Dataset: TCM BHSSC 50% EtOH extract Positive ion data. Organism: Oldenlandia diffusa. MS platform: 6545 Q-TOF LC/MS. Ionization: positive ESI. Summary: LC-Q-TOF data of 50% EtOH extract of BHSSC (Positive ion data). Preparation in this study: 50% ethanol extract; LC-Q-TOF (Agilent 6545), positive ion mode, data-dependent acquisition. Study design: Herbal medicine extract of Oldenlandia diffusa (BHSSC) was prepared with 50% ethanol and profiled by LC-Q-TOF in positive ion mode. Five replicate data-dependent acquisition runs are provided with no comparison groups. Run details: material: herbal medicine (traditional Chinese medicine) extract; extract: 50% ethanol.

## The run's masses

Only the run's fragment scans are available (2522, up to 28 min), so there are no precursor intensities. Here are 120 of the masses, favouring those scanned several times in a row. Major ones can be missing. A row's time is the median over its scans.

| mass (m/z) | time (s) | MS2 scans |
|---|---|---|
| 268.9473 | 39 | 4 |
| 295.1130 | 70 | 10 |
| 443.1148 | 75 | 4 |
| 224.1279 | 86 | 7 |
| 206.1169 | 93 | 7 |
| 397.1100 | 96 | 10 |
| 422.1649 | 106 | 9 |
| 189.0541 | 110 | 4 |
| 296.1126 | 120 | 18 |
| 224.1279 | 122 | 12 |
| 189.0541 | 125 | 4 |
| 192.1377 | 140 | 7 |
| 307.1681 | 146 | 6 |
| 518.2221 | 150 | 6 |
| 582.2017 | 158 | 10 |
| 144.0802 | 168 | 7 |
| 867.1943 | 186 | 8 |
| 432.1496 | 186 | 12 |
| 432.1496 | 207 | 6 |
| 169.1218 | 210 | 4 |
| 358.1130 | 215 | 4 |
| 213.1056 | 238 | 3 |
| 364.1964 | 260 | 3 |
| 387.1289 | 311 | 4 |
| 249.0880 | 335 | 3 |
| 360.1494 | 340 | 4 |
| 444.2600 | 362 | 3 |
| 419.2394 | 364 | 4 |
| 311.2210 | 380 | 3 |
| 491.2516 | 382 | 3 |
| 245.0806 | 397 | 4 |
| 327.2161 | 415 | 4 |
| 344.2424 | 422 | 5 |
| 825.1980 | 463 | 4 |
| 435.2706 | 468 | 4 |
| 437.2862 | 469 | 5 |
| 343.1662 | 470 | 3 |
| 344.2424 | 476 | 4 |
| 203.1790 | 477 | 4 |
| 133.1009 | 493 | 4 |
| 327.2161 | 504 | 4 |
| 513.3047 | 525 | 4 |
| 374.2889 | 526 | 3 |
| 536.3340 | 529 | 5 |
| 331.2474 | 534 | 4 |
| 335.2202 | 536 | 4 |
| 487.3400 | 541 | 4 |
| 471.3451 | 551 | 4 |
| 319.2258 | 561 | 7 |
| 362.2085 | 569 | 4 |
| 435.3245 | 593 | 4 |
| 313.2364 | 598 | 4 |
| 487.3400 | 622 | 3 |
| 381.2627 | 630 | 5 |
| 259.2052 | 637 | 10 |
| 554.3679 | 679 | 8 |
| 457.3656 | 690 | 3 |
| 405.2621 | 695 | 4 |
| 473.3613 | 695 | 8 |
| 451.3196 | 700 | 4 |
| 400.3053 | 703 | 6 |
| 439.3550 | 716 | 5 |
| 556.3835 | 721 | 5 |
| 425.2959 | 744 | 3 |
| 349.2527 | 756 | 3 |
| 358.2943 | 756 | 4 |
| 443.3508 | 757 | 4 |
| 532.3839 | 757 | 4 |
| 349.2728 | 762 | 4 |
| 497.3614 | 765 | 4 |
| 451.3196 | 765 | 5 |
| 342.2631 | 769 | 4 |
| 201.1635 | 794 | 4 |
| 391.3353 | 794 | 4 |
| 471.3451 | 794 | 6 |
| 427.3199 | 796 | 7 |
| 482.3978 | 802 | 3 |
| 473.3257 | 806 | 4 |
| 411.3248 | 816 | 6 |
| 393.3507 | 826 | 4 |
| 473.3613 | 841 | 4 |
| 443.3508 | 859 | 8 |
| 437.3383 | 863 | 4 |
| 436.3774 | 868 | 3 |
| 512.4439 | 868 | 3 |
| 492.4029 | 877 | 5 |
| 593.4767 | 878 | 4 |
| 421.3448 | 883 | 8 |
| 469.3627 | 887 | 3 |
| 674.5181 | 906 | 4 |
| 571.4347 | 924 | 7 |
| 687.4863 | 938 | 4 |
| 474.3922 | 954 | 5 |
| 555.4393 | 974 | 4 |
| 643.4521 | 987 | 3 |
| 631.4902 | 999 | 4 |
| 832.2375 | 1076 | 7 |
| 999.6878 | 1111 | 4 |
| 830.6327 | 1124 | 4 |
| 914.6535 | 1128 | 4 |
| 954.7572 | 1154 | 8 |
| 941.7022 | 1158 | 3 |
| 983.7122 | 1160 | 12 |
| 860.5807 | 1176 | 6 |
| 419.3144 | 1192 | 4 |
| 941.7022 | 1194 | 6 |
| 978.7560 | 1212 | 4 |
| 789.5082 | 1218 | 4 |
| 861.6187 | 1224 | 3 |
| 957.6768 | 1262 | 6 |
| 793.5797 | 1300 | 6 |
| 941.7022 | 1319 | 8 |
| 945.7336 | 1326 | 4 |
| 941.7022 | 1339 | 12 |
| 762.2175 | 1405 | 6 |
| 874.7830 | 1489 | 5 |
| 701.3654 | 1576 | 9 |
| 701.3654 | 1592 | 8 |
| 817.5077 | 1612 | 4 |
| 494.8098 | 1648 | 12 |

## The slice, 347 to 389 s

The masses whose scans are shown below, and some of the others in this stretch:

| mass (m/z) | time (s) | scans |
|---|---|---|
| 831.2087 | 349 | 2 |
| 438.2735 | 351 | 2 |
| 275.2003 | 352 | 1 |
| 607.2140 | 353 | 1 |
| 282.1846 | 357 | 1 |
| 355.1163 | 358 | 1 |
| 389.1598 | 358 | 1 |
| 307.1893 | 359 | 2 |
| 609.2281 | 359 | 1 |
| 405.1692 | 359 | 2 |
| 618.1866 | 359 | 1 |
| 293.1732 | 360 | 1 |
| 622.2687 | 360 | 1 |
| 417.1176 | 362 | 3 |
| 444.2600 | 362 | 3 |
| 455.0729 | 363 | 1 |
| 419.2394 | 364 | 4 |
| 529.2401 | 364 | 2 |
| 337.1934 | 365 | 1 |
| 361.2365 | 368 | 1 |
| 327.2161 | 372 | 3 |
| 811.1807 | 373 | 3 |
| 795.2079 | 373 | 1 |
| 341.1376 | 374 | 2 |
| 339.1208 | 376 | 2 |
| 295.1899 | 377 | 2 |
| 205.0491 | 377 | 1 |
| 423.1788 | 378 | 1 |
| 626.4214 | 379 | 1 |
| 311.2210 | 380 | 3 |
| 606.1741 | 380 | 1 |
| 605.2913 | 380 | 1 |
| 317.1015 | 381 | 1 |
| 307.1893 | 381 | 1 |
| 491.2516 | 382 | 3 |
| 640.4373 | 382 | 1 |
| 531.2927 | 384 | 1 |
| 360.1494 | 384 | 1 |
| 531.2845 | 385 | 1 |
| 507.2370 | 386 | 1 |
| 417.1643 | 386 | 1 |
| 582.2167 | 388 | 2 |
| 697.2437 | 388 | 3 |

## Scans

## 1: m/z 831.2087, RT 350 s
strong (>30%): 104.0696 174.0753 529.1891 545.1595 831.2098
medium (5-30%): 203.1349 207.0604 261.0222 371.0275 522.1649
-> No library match. Formula: undetermined. Fragments with one fitting formula: 104.0696 C4H10NO2+.

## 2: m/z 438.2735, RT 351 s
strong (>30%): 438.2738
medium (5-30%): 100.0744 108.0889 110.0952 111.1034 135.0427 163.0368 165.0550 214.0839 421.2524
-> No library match. Formula: undetermined.

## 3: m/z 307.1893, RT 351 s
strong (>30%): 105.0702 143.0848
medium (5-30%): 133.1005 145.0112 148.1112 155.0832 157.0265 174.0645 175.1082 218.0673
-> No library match. Formula: undetermined. Fragments with one fitting formula: 143.0848 C11H11+, 105.0702 C8H9+.

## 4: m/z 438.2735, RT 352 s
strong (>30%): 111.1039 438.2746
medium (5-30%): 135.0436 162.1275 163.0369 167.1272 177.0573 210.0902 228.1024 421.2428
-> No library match. Formula: undetermined. Fragments with one fitting formula: 162.1275 C11H16N+.

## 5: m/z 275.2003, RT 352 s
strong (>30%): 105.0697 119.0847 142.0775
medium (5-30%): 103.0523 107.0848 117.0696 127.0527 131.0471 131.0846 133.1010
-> Ion formula C18H27O2+; adduct and structure open. Confidence 1.00.
Assigned peaks:
  131.0846 C10H11+
  127.0527 C10H7+
  119.0847 C9H11+
  117.0696 C9H9+
  107.0848 C8H11+
  105.0697 C8H9+

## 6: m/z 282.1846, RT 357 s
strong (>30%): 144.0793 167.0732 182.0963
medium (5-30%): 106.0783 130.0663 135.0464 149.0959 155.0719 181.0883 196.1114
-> Best ion formula, uncertain: C19H24NO+. Confidence 0.65.
Assigned peaks:
  196.1114 C14H14N+ (loss of C5H10O)
  182.0963 C13H12N+
  149.0959 C10H13O+
  144.0793 C10H10N+

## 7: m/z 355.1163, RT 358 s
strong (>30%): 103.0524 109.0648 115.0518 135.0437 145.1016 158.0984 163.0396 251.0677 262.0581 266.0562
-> Best ion formula, uncertain: C20H19O6+. Confidence 0.66.
Assigned peaks:
  251.0677 C16H11O3+
  163.0396 C9H7O3+
  145.1016 C11H13+
  135.0437 C8H7O2+
  109.0648 C7H9O+

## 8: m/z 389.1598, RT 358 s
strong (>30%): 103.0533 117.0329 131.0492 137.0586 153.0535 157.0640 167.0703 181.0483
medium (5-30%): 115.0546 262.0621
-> Best ion formula, uncertain: C21H25O7+. Confidence 0.89.
Assigned peaks:
  181.0483 C9H9O4+
  167.0703 C9H11O3+
  157.0640 C11H9O+
  153.0535 C8H9O3+
  137.0586 C8H9O2+
  131.0492 C9H7O+
  117.0329 C8H5O+
  115.0546 C9H7+
  103.0533 C8H7+

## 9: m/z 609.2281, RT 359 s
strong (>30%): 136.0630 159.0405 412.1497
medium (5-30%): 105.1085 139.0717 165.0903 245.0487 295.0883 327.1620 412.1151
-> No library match. Formula: undetermined.

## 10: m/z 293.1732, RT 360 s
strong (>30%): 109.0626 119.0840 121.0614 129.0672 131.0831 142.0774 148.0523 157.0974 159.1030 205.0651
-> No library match. Formula: undetermined.

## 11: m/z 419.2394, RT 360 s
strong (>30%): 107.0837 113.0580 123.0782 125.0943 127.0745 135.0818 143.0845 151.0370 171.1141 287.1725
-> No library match. Formula: undetermined.

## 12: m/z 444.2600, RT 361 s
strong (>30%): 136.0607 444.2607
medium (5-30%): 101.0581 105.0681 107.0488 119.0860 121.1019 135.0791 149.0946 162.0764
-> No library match. Ranked ion formulas (unconfirmed): C22H38NO8+ 0.42. Fragments with one fitting formula: 119.0860 C9H11+.

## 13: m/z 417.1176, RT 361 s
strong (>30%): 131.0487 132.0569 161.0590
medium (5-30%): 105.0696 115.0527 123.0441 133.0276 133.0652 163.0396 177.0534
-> [M+H]+ of C21H20O9; a weak lead is Cleomiscosin C, COc1cc(C2Oc3c(OC)cc4ccc(=O)oc4c3OC2CO)cc(OC)c1O or something close to it. Confidence 0.52.
Assigned peaks:
  177.0534 C10H9O3+
  163.0396 C9H7O3+
  161.0590 C10H9O2+
  133.0652 C9H9O+
  133.0276 C8H5O2+
  131.0487 C9H7O+
  123.0441 C7H7O2+
  115.0527 C9H7+
  105.0696 C8H9+
Ranked candidates for C21H20O9 [M+H]+:
  Cleomiscosin C, COc1cc(C2Oc3c(OC)cc4ccc(=O)oc4c3OC2CO)cc(OC)c1O (22%)
  Clemiscosin D, COc1cc(C2Oc3c(c(OC)cc4ccc(=O)oc34)OC2CO)cc(OC)c1O (9%)
  not listed (69%)

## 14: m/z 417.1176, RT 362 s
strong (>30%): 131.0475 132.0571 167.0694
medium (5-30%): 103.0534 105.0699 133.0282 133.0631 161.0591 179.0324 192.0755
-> [M+H]+ of C21H20O9; a weak lead is Cleomiscosin C, COc1cc(C2Oc3c(OC)cc4ccc(=O)oc4c3OC2CO)cc(OC)c1O or something close to it. Confidence 0.52.
Assigned peaks:
  179.0324 C9H7O4+
  167.0694 C9H11O3+
  161.0591 C10H9O2+
  133.0282 C8H5O2+
  131.0475 C9H7O+
  105.0699 C8H9+
  103.0534 C8H7+
Ranked candidates for C21H20O9 [M+H]+:
  Cleomiscosin C, COc1cc(C2Oc3c(OC)cc4ccc(=O)oc4c3OC2CO)cc(OC)c1O (22%)
  Clemiscosin D, COc1cc(C2Oc3c(c(OC)cc4ccc(=O)oc34)OC2CO)cc(OC)c1O (9%)
  not listed (69%)

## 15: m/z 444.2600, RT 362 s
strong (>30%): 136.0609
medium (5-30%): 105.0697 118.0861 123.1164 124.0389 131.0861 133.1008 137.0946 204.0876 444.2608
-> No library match. Ranked ion formulas (unconfirmed): C22H38NO8+ 0.47. Fragments with one fitting formula: 131.0861 C10H11+, 123.1164 C9H15+, 118.0861 C5H12NO2+, 105.0697 C8H9+.

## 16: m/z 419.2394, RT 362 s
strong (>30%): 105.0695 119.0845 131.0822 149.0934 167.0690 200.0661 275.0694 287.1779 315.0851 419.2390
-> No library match. Formula: undetermined. Fragments with one fitting formula: 105.0695 C8H9+.

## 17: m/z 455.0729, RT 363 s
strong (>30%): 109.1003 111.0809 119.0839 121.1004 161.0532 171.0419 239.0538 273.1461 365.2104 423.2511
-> Appears at about the same time as scan 13, and together they fit one molecule, C21H20O9, as [M+H]+ there and [M+K]+ here. [M+K]+ of C21H20O9; a weak lead is Cleomiscosin C, COc1cc(C2Oc3c(OC)cc4ccc(=O)oc4c3OC2CO)cc(OC)c1O or something close to it. This ion alone may not settle the call. Confidence 0.51.
Assigned peaks:
  239.0538 C11H11O6+
  119.0839 C9H11+
  111.0809 C7H11O+
  109.1003 C8H13+

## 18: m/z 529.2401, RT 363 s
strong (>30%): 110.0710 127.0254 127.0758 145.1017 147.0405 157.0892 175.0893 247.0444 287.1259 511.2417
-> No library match. Formula: undetermined. Fragments with one fitting formula: 145.1017 C11H13+, 127.0758 C7H11O2+.

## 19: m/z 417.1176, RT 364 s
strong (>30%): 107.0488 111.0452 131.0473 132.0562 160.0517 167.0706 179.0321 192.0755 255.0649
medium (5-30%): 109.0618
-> Ion C21H21O9+, likely [M+H]+ of C21H20O9; structure open. Confidence 0.73.
Assigned peaks:
  255.0649 C15H11O4+
  179.0321 C9H7O4+
  167.0706 C9H11O3+
  131.0473 C9H7O+
  107.0488 C7H7O+
Ranked candidates for C21H20O9 [M+H]+:
  Cleomiscosin C, COc1cc(C2Oc3c(OC)cc4ccc(=O)oc4c3OC2CO)cc(OC)c1O (37%)
  Aleuritin, COc1cc(C2Oc3c(OC)cc4oc(=O)ccc4c3OC2CO)cc(OC)c1O (13%)
  COc1cc2ccc(=O)oc2c2c1OC(CO)C(c1ccc(O)c(OC)c1OC)O2 (3%)
  not listed (47%)

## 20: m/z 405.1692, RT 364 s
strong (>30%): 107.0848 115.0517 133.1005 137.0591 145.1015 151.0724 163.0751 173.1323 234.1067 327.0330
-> [M+H]+ of C25H24O5, probably COc1cc(C=CC=C2CCC(=CC=Cc3ccc(O)c(OC)c3)C2=O)ccc1O. Confidence 0.71.
Assigned peaks:
  173.1323 C13H17+
  163.0751 C10H11O2+
  145.1015 C11H13+
  137.0591 C8H9O2+
  107.0848 C8H11+
Ranked candidates for C25H24O5 [M+H]+:
  COc1cc(C=CC=C2CCC(=CC=Cc3ccc(O)c(OC)c3)C2=O)ccc1O (71%)
  not listed (29%)

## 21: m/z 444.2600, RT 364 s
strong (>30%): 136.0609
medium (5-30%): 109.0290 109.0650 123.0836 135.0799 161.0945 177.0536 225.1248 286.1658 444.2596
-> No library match. Ranked ion formulas (unconfirmed): C22H38NO8+ 0.30. Fragments with one fitting formula: 109.0290 C6H5O2+.

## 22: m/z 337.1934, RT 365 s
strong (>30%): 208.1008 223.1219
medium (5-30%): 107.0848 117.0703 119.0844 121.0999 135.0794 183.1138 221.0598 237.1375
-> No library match. Ranked ion formulas (unconfirmed): C18H29N2O2S+ 0.13. Fragments with one fitting formula: 117.0703 C9H9+.

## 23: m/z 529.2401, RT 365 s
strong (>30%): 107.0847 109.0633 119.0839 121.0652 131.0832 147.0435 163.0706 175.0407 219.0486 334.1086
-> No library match. Formula: undetermined. Fragments with one fitting formula: 121.0652 C8H9O+.

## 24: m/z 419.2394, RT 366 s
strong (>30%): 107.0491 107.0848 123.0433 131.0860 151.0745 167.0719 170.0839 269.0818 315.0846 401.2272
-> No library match. Formula: undetermined. Mass differences fit H2O to 401.2272. Fragments with one fitting formula: 131.0860 C10H11+.

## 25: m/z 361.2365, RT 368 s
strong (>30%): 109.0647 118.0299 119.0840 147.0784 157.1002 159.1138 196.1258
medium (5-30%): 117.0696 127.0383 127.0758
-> Ion C22H33O4+, likely [M+H]+ of C22H32O4; structure open. Confidence 0.84.
Assigned peaks:
  157.1002 C12H13+
  127.0758 C7H11O2+
  127.0383 C6H7O3+
  119.0840 C9H11+
  117.0696 C9H9+
  109.0647 C7H9O+
Ranked candidates for C22H32O4 [M+H]+:
  Iloprost, CC#CCC(C)C(O)C=CC1C(O)CC2CC(=CCCCC(=O)O)CC21 (16%)
  CCC(C)C=CC=C(C)CC(C)C=CC=CC(O)C1(C)C=C(O)C(=O)O1 (9%)
  Aurafuron B, CC(=CCC(C)C)C(O)C(C)C=CC=CC=CC1=C(C)C(=O)C(C)(O)O1 (9%)
  Actinofuranone B, CC=C(C)C(O)C(C)C=CC=C(C)CCC=CC1=C(C)C(=O)C(C)(O)O1 (6%)
  CC(=O)OC1CC(O)(C(C)C)C2CC=C(C)C3CC(=O)C(C)=C3CC12C (4%)
  not listed (56%)

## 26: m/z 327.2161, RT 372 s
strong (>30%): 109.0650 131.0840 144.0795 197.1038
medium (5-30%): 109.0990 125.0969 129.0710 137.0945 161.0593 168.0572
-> Ion formula C18H31O5+; adduct and structure open. This ion alone may not settle the call.

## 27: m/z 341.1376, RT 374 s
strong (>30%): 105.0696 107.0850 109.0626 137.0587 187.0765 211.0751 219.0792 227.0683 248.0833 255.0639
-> Ion C20H21O5+, likely [M+H-H2O]+ of C20H22O6; structure open. A better scan would help confirm this. Confidence 0.77.
Assigned peaks:
  255.0639 C15H11O4+ (loss of C5H10O)
  227.0683 C14H11O3+
  219.0792 C16H11O+
  211.0751 C14H11O2+
  137.0587 C8H9O2+
  107.0850 C8H11+
  105.0696 C8H9+
Ranked candidates for C20H22O6 [M+H-H2O]+:
  COc1ccc(C2OCC3C(c4ccc(OC)c(O)c4)OCC23)cc1O (17%)
  pinoresinol, COc1cc(C2OCC3C(c4ccc(O)c(OC)c4)OCC23)ccc1O (11%)
  not listed (72%)

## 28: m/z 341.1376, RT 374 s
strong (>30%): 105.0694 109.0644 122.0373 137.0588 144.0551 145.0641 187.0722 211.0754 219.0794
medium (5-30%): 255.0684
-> Ion formula C20H21O5+; adduct and structure open. Confidence 0.97.
Assigned peaks:
  219.0794 C16H11O+
  211.0754 C14H11O2+
  145.0641 C10H9O+
  137.0588 C8H9O2+
  109.0644 C7H9O+
  105.0694 C8H9+

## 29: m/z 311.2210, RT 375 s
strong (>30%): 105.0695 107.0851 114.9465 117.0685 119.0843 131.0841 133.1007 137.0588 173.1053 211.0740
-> Ion C18H31O4+, likely [M+H]+ of C18H30O4; structure open. Confidence 0.74.
Assigned peaks:
  137.0588 C8H9O2+
  131.0841 C10H11+
  119.0843 C9H11+
  117.0685 C9H9+
  107.0851 C8H11+
  105.0695 C8H9+

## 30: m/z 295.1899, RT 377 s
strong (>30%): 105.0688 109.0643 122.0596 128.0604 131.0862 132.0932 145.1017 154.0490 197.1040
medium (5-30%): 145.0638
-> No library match. Formula: undetermined. Fragments with one fitting formula: 145.1017 C11H13+, 131.0862 C10H11+.

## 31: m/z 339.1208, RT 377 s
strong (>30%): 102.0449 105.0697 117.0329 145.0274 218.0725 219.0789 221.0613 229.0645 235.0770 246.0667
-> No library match. Formula: undetermined. Fragments with one fitting formula: 105.0697 C8H9+.

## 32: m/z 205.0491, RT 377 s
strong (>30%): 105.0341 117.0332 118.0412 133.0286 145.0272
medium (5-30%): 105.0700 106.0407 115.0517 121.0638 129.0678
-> Ion formula C11H9O4+; adduct and structure open. Confidence 0.96.
Assigned peaks:
  145.0272 C9H5O2+ (loss of C2H4O2)
  133.0286 C8H5O2+ (loss of C3H4O2)
  121.0638 C8H9O+ (loss of C3O3)
  117.0332 C8H5O+ (loss of C3H4O3)
  105.0700 C8H9+ (loss of C3O4)
  105.0341 C7H5O+
Ranked candidates for C11H8O4 [M+H]+:
  8-methoxy-2-oxochromene-6-carbaldehyde, COc1cc(C=O)cc2ccc(=O)oc12 (39%)
  methyl 2-oxochromene-7-carboxylate, COC(=O)c1ccc2ccc(=O)oc2c1 (13%)
  8-methoxy-2-oxochromene-5-carbaldehyde, COc1ccc(C=O)c2ccc(=O)oc12 (6%)
  methyl 2-oxochromene-4-carboxylate, COC(=O)c1cc(=O)oc2ccccc12 (5%)
  Cerbinal, COC(=O)c1cocc2c(C=O)ccc1-2 (4%)
  not listed (33%)

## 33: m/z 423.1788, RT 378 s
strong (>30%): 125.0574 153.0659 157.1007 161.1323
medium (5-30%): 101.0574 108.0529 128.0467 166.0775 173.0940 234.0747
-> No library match. Formula: undetermined. Fragments with one fitting formula: 161.1323 C12H17+, 157.1007 C12H13+.

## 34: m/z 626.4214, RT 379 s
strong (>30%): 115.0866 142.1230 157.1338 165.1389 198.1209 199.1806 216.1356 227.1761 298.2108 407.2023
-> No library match. Formula: undetermined. Fragments with one fitting formula: 165.1389 C10H17N2+, 142.1230 C8H16NO+, 115.0866 C5H11N2O+.

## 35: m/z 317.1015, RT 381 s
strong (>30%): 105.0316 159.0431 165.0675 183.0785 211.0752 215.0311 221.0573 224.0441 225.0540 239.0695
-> Ion C17H17O6+, likely [M+H]+ of C17H16O6; structure open. Confidence 0.79.
Assigned peaks:
  239.0695 C15H11O3+ (loss of C2H6O3)
  225.0540 C14H9O3+ (loss of C3H8O3)
  221.0573 C15H9O2+
  211.0752 C14H11O2+
  183.0785 C13H11O+
  159.0431 C10H7O2+

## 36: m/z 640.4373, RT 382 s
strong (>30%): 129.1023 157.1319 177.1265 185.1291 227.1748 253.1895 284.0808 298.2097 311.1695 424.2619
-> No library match. Formula: undetermined.

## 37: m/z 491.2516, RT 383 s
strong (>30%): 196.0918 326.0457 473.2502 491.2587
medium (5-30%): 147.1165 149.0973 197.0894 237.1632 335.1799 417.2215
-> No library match. Formula: undetermined. Fragments with one fitting formula: 147.1165 C11H15+.

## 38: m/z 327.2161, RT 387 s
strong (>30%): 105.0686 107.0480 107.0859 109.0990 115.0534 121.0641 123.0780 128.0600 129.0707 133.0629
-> Ion formula C18H31O5+; adduct and structure open. This ion alone may not settle the call. Confidence 0.93.
Assigned peaks:
  133.0629 C9H9O+
  129.0707 C10H9+
  121.0641 C8H9O+
  115.0534 C9H7+
  107.0859 C8H11+
  107.0480 C7H7O+
  105.0686 C8H9+

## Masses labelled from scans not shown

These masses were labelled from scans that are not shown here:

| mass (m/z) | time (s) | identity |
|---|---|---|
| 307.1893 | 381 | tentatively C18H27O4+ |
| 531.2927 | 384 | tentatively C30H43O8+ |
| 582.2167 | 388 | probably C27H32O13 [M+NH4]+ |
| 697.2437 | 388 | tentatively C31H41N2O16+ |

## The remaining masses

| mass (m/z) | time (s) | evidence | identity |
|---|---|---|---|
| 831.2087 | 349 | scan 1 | unlabelled |
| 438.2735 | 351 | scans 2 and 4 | unlabelled |
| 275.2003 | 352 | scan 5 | C18H27O2+ |
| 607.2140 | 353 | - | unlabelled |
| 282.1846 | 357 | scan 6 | tentatively C19H24NO+ |
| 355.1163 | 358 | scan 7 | tentatively C20H19O6+ |
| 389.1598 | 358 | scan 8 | tentatively C21H25O7+ |
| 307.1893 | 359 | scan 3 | unlabelled |
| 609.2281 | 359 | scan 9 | unlabelled |
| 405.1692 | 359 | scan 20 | likely COc1cc(C=CC=C2CCC(=CC=Cc3ccc(O)c(OC)c3)C2=O)ccc1O, C25H24O5 [M+H]+ |
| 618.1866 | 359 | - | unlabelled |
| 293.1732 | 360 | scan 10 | unlabelled |
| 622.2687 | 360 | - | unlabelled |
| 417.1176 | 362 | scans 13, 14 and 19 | tentatively Cleomiscosin C or an isomer, C21H20O9 [M+H]+ |
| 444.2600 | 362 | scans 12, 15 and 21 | unlabelled |
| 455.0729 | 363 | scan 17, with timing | probably [M+K]+ of the molecule that gives 417.1176 (tentatively Cleomiscosin C or an isomer) |
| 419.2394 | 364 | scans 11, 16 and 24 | unlabelled |
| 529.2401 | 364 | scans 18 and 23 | unlabelled |
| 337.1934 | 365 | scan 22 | unlabelled |
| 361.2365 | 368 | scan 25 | probably C22H32O4 [M+H]+ |
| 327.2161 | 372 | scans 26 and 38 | probably C18H31O5+ |
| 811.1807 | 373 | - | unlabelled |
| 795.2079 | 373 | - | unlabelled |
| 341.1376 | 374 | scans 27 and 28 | probably C20H22O6 [M+H-H2O]+ |
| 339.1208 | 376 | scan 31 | unlabelled |
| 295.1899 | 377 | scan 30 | unlabelled |
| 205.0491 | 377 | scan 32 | C11H9O4+ |
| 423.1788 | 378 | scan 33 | unlabelled |
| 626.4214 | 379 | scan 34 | unlabelled |
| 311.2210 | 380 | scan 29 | probably C18H30O4 [M+H]+ |
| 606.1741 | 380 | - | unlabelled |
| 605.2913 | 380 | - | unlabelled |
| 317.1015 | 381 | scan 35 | probably C17H16O6 [M+H]+ |
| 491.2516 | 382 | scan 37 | unlabelled |
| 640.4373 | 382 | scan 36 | unlabelled |
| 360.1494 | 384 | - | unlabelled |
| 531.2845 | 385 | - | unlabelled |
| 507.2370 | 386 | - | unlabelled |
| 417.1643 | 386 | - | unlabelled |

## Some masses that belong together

- At 362 s, 2 masses probably come from one molecule, tentatively Cleomiscosin C or an isomer (C21H20O9): 417.1176 [M+H]+ and 455.0729 [M+K]+.